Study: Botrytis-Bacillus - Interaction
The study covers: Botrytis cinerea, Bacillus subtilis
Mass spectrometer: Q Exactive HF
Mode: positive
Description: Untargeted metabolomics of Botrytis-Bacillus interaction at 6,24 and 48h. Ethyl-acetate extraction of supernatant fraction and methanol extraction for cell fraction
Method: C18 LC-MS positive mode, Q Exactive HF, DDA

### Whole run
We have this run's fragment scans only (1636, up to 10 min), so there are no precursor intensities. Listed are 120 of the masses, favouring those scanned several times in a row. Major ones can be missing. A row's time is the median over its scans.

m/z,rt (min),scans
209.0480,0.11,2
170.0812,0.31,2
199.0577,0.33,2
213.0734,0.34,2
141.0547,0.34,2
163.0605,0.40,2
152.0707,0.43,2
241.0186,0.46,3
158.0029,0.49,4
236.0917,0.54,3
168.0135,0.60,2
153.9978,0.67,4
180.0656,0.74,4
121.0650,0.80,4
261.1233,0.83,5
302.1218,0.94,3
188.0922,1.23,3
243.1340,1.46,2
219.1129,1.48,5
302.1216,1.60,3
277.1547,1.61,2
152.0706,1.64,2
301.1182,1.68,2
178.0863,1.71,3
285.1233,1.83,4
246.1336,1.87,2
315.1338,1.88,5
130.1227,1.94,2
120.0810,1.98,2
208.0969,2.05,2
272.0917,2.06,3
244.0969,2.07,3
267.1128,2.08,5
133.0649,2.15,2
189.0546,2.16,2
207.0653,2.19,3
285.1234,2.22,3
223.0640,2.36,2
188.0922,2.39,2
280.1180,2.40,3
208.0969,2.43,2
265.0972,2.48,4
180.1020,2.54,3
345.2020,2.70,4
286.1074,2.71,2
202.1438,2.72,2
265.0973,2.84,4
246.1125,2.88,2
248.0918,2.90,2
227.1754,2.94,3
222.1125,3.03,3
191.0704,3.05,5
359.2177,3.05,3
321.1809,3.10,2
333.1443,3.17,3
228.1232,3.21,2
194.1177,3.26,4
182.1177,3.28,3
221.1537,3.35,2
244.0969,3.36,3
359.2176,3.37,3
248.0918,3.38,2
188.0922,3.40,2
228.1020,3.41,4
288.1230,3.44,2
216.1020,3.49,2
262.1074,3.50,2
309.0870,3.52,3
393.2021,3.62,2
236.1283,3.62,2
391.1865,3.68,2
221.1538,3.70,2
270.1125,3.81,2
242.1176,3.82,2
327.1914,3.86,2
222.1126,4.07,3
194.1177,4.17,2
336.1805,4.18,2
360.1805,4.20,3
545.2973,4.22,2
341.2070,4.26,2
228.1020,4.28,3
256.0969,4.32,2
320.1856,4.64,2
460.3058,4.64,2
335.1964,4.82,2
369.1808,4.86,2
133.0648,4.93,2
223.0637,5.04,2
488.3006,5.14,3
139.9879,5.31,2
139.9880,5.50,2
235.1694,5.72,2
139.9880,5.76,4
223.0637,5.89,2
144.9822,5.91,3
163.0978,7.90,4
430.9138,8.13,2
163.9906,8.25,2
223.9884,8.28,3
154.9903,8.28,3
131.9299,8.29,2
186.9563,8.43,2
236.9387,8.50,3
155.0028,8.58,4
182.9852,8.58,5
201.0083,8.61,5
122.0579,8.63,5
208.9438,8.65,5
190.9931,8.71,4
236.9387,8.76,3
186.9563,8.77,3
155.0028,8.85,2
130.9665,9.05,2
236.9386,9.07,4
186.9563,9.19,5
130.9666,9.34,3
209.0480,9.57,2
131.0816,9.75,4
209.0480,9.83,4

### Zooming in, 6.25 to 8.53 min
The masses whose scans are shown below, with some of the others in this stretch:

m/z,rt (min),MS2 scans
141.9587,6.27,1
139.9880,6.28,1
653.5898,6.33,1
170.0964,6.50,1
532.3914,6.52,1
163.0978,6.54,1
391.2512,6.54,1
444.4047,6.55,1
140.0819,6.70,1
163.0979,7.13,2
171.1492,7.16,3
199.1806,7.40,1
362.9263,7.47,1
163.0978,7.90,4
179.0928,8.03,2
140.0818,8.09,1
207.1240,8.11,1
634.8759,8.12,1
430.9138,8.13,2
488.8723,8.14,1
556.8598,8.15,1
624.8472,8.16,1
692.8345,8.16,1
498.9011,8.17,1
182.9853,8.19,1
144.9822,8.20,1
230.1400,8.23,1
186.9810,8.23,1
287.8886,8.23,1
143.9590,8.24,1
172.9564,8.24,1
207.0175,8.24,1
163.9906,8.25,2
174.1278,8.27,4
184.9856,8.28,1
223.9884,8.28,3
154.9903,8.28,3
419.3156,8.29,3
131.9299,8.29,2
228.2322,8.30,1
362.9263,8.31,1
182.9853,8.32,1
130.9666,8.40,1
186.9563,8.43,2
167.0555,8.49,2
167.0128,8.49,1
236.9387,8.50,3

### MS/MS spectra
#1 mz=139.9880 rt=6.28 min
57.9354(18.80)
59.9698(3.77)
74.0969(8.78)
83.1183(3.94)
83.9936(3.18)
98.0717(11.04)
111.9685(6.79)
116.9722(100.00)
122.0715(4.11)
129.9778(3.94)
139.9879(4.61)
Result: Likely inorganic or metal-containing ion.

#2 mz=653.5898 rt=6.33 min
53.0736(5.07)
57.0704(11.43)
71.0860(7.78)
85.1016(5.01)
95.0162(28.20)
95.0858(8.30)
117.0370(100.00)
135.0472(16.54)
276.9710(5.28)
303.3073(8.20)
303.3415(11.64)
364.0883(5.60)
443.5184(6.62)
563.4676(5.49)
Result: Fragments with one fitting formula: 95.0858 C7H11+, 85.1016 C6H13+, 71.0860 C5H11+, 57.0704 C4H9+. Ranked ion formulas (unconfirmed): C41H81O3S+ 0.23. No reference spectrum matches.

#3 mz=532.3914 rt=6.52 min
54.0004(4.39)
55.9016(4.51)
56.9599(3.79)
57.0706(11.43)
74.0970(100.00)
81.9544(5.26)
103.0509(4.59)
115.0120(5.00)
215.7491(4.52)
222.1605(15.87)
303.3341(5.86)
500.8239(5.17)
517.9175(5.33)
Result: Ion formula C32H55NO3P+; adduct and structure open. Likely class: Benzene and substituted derivatives. A better scan would help confirm this.
Fragment ions:
- m/z 57.0706 C4H9+

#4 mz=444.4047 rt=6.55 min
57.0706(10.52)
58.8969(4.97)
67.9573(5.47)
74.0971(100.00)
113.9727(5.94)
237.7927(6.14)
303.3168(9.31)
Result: Ion formula C26H54NO4+; adduct and structure open. A better scan would help confirm this.
Fragment ions:
- m/z 57.0706 C4H9+
- m/z 74.0971 C4H12N+
Chance of each structure for C26H53NO4 [M+H]+:
- (1-hydroxy-3-octadecoxypropan-2-yl) N-butylcarbamate, CCCCCCCCCCCCCCCCCCOCC(CO)OC(=O)NCCCC 0.18
- something else 0.82

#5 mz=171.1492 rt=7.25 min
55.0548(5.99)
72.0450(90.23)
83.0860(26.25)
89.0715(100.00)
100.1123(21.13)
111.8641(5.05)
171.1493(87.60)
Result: Ion C9H19N2O+, likely [M+H]+ of C9H18N2O; structure open.
Fragment ions:
- m/z 55.0548 C4H7+
- m/z 72.0450 C3H6NO+
- m/z 83.0860 C6H11+
- m/z 89.0715 C3H9N2O+
- m/z 100.1123 C6H14N+
- m/z 171.1493 C9H19N2O+ (precursor)
Chance of each structure for C9H18N2O [M+H]+:
- 3-Cyclohexyl-1,1-dimethylurea, CN(C)C(=O)NC1CCCCC1 0.28
- something else 0.72

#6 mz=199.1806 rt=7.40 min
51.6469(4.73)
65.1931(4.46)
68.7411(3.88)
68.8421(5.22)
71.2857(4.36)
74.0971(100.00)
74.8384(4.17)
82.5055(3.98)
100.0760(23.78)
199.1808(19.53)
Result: Ion C11H23N2O+, likely [M+H]+ of C11H22N2O; structure open. Likely class: Organic carbonic acids and derivatives.
Fragment ions:
- m/z 74.0971 C4H12N+
- m/z 100.0760 C5H10NO+
- m/z 199.1808 C11H23N2O+ (precursor)
Chance of each structure for C11H22N2O [M+H]+:
- 3-cyclohexyl-1,1-diethylurea, CCN(CC)C(=O)NC1CCCCC1 0.22
- something else 0.78

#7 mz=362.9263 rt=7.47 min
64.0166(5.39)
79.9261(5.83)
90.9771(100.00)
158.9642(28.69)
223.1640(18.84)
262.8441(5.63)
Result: Likely salt cluster ion.

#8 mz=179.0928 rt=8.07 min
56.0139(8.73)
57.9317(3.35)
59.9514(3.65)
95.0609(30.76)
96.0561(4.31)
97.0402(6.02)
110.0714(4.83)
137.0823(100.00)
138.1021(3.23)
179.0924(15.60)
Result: Ion C8H11N4O+, likely [M+H]+ of C8H10N4O; structure open.
Fragment ions:
- m/z 56.0139 C2H2NO+
- m/z 95.0609 C5H7N2+
- m/z 96.0561 C4H6N3+
- m/z 97.0402 C4H5N2O+
- m/z 110.0714 C5H8N3+
- m/z 137.0823 C6H9N4+
- m/z 179.0924 C8H11N4O+ (precursor)

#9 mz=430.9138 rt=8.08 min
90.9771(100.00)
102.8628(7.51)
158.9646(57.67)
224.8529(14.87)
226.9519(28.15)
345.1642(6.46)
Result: Likely salt cluster ion.

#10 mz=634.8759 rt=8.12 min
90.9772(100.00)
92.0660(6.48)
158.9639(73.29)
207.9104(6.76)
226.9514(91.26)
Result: Likely salt cluster ion.

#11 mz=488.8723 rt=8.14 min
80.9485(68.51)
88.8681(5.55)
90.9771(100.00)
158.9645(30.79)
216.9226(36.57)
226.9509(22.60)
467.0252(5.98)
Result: Likely inorganic or metal-containing ion.

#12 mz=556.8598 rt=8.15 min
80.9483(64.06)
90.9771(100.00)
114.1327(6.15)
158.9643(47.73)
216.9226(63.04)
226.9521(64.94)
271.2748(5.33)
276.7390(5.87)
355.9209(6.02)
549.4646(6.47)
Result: Likely inorganic or metal-containing ion.

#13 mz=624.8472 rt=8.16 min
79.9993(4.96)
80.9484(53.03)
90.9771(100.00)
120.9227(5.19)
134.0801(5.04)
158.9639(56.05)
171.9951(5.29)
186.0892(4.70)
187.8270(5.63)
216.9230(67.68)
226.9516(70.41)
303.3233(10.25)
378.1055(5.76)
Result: Likely inorganic or metal-containing ion.

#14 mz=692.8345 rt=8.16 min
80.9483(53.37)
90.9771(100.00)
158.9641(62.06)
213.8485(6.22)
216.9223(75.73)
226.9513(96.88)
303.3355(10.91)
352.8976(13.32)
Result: Likely inorganic or metal-containing ion.

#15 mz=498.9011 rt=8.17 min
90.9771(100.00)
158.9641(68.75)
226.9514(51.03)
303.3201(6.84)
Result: Likely salt cluster ion.

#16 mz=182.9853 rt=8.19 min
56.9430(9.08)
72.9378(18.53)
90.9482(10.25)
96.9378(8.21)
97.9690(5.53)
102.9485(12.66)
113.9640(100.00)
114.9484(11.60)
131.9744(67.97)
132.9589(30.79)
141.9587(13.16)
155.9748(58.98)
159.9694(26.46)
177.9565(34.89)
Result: Likely inorganic or metal-containing ion.

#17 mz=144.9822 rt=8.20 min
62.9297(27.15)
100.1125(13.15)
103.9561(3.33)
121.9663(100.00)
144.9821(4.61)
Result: Likely inorganic or metal-containing ion.

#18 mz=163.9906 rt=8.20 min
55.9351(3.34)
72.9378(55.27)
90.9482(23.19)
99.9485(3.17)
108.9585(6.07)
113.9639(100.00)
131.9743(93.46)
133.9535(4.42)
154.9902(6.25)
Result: Likely inorganic or metal-containing ion.

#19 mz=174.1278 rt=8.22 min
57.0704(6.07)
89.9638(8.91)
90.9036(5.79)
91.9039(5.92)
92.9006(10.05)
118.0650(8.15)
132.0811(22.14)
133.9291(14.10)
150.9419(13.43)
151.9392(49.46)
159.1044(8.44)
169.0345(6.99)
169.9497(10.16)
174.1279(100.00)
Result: Ion formula C12H16N+; adduct and structure open.

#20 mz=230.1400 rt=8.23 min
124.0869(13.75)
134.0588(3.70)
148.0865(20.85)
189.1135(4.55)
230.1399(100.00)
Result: Ion formula C12H16N5+; adduct and structure open.
Fragment ions:
- m/z 124.0869 C6H10N3+
- m/z 134.0588 C6H6N4+•
- m/z 148.0865 C8H10N3+
- m/z 189.1135 C10H13N4+
- m/z 230.1399 C12H16N5+ (precursor)

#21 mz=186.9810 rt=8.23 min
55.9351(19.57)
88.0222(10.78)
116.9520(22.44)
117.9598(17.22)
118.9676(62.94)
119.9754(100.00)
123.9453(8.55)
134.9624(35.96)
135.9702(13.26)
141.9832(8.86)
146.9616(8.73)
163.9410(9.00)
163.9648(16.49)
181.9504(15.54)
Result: Likely inorganic or metal-containing ion.

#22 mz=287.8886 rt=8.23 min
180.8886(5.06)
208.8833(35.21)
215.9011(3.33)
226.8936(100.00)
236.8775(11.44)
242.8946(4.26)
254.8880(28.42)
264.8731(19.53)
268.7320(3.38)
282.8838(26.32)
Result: Likely inorganic or metal-containing ion.

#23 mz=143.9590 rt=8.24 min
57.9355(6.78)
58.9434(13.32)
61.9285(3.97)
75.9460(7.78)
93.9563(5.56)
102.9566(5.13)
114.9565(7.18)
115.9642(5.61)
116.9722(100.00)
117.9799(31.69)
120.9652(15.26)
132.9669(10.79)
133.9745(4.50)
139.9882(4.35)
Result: Likely inorganic or metal-containing ion.

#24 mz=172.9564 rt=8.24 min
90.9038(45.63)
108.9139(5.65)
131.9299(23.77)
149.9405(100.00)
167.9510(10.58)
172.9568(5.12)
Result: Likely inorganic or metal-containing ion.

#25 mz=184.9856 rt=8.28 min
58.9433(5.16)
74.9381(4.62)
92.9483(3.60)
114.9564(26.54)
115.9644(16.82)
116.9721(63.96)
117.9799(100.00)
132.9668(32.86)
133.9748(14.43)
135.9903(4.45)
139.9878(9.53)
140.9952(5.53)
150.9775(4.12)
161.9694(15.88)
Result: Likely inorganic or metal-containing ion.

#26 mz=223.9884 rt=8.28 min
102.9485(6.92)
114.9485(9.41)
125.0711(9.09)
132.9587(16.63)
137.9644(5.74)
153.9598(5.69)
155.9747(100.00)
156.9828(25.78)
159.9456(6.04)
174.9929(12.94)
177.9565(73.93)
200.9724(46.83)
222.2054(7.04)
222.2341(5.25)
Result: Likely inorganic or metal-containing ion.

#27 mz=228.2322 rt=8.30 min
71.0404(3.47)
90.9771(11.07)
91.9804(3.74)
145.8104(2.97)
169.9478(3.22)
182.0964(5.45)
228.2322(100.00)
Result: Ion formula probably C14H30NO+. A better scan would help confirm this.

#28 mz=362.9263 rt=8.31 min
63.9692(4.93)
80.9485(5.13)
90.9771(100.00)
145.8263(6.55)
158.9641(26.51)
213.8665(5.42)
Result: Likely salt cluster ion.

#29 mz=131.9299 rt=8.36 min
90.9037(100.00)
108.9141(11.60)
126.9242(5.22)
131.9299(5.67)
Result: Likely iron adduct ion: FeC2H3NCl+.

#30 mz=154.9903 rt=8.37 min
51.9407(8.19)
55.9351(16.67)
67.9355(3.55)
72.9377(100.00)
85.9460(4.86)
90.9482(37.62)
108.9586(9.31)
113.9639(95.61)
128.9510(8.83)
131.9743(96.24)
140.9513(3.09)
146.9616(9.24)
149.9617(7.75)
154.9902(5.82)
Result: Likely inorganic or metal-containing ion.

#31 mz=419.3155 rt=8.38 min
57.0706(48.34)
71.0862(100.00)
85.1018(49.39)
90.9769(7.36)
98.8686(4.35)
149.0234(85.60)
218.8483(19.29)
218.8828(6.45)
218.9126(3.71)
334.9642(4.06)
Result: Ion C26H43O4+, likely [M+H]+ of C26H42O4; structure open. Likely class: Benzene and substituted derivatives.
Fragment ions:
- m/z 57.0706 C4H9+
- m/z 71.0862 C5H11+
- m/z 85.1018 C6H13+
- m/z 149.0234 C8H5O3+

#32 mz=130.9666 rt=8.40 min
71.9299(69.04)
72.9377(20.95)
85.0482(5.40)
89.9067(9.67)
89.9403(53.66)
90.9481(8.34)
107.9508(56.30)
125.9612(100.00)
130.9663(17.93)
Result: Likely inorganic or metal-containing ion.

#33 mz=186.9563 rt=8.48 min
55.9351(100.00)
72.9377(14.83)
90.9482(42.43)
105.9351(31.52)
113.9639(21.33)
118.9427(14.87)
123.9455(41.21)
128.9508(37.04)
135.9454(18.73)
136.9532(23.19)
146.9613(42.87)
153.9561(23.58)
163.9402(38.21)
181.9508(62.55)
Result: Likely inorganic or metal-containing ion.

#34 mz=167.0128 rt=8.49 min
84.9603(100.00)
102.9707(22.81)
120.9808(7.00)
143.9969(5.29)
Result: Likely inorganic or metal-containing ion.

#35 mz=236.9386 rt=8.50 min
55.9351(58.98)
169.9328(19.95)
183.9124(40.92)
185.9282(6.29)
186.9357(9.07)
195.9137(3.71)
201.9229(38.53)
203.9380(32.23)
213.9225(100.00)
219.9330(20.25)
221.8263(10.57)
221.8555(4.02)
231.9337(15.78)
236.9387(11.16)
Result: Likely inorganic or metal-containing ion.

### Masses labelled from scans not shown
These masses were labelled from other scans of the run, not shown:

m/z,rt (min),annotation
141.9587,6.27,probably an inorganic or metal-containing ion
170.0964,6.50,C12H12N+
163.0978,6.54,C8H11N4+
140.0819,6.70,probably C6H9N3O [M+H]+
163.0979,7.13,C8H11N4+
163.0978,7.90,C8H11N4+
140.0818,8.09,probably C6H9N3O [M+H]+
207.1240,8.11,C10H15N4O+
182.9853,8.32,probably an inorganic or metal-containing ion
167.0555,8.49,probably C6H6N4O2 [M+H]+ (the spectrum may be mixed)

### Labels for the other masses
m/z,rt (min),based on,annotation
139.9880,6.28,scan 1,probably an inorganic or metal-containing ion
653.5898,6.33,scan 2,unassigned
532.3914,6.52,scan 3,probably C32H55NO3P+
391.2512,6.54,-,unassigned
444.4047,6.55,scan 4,probably C26H54NO4+
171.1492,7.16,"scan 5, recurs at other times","probably C9H18N2O [M+H]+ (perhaps background, or a peak's tail)"
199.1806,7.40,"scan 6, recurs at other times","probably C11H22N2O [M+H]+ (perhaps background, or a peak's tail)"
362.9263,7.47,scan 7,probably a salt cluster ion
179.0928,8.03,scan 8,probably C8H10N4O [M+H]+
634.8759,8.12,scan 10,probably a salt cluster ion
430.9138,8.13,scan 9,probably a salt cluster ion
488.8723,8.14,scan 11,probably an inorganic or metal-containing ion
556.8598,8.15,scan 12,probably an inorganic or metal-containing ion
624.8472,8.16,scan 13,probably an inorganic or metal-containing ion
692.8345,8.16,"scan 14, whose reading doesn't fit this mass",unassigned
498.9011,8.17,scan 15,probably a salt cluster ion
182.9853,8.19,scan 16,probably an inorganic or metal-containing ion
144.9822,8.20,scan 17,probably an inorganic or metal-containing ion
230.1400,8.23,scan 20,C12H16N5+
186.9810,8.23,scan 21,probably an inorganic or metal-containing ion
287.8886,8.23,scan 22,probably an inorganic or metal-containing ion
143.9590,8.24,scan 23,probably an inorganic or metal-containing ion
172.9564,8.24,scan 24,probably an inorganic or metal-containing ion
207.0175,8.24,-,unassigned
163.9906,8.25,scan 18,probably an inorganic or metal-containing ion
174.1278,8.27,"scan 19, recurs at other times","probably C12H16N+ (perhaps background, or a peak's tail)"
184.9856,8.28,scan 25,probably an inorganic or metal-containing ion
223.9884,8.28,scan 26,probably an inorganic or metal-containing ion
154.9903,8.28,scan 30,probably an inorganic or metal-containing ion
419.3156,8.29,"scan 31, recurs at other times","probably C26H42O4 [M+H]+ (perhaps background, or a peak's tail)"
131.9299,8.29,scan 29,probably an iron adduct ion
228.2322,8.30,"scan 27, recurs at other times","tentatively C14H30NO+ (perhaps background, or a peak's tail)"
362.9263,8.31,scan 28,probably a salt cluster ion
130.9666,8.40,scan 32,probably an inorganic or metal-containing ion
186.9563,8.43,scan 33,probably an inorganic or metal-containing ion
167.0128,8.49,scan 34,probably an inorganic or metal-containing ion
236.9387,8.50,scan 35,probably an inorganic or metal-containing ion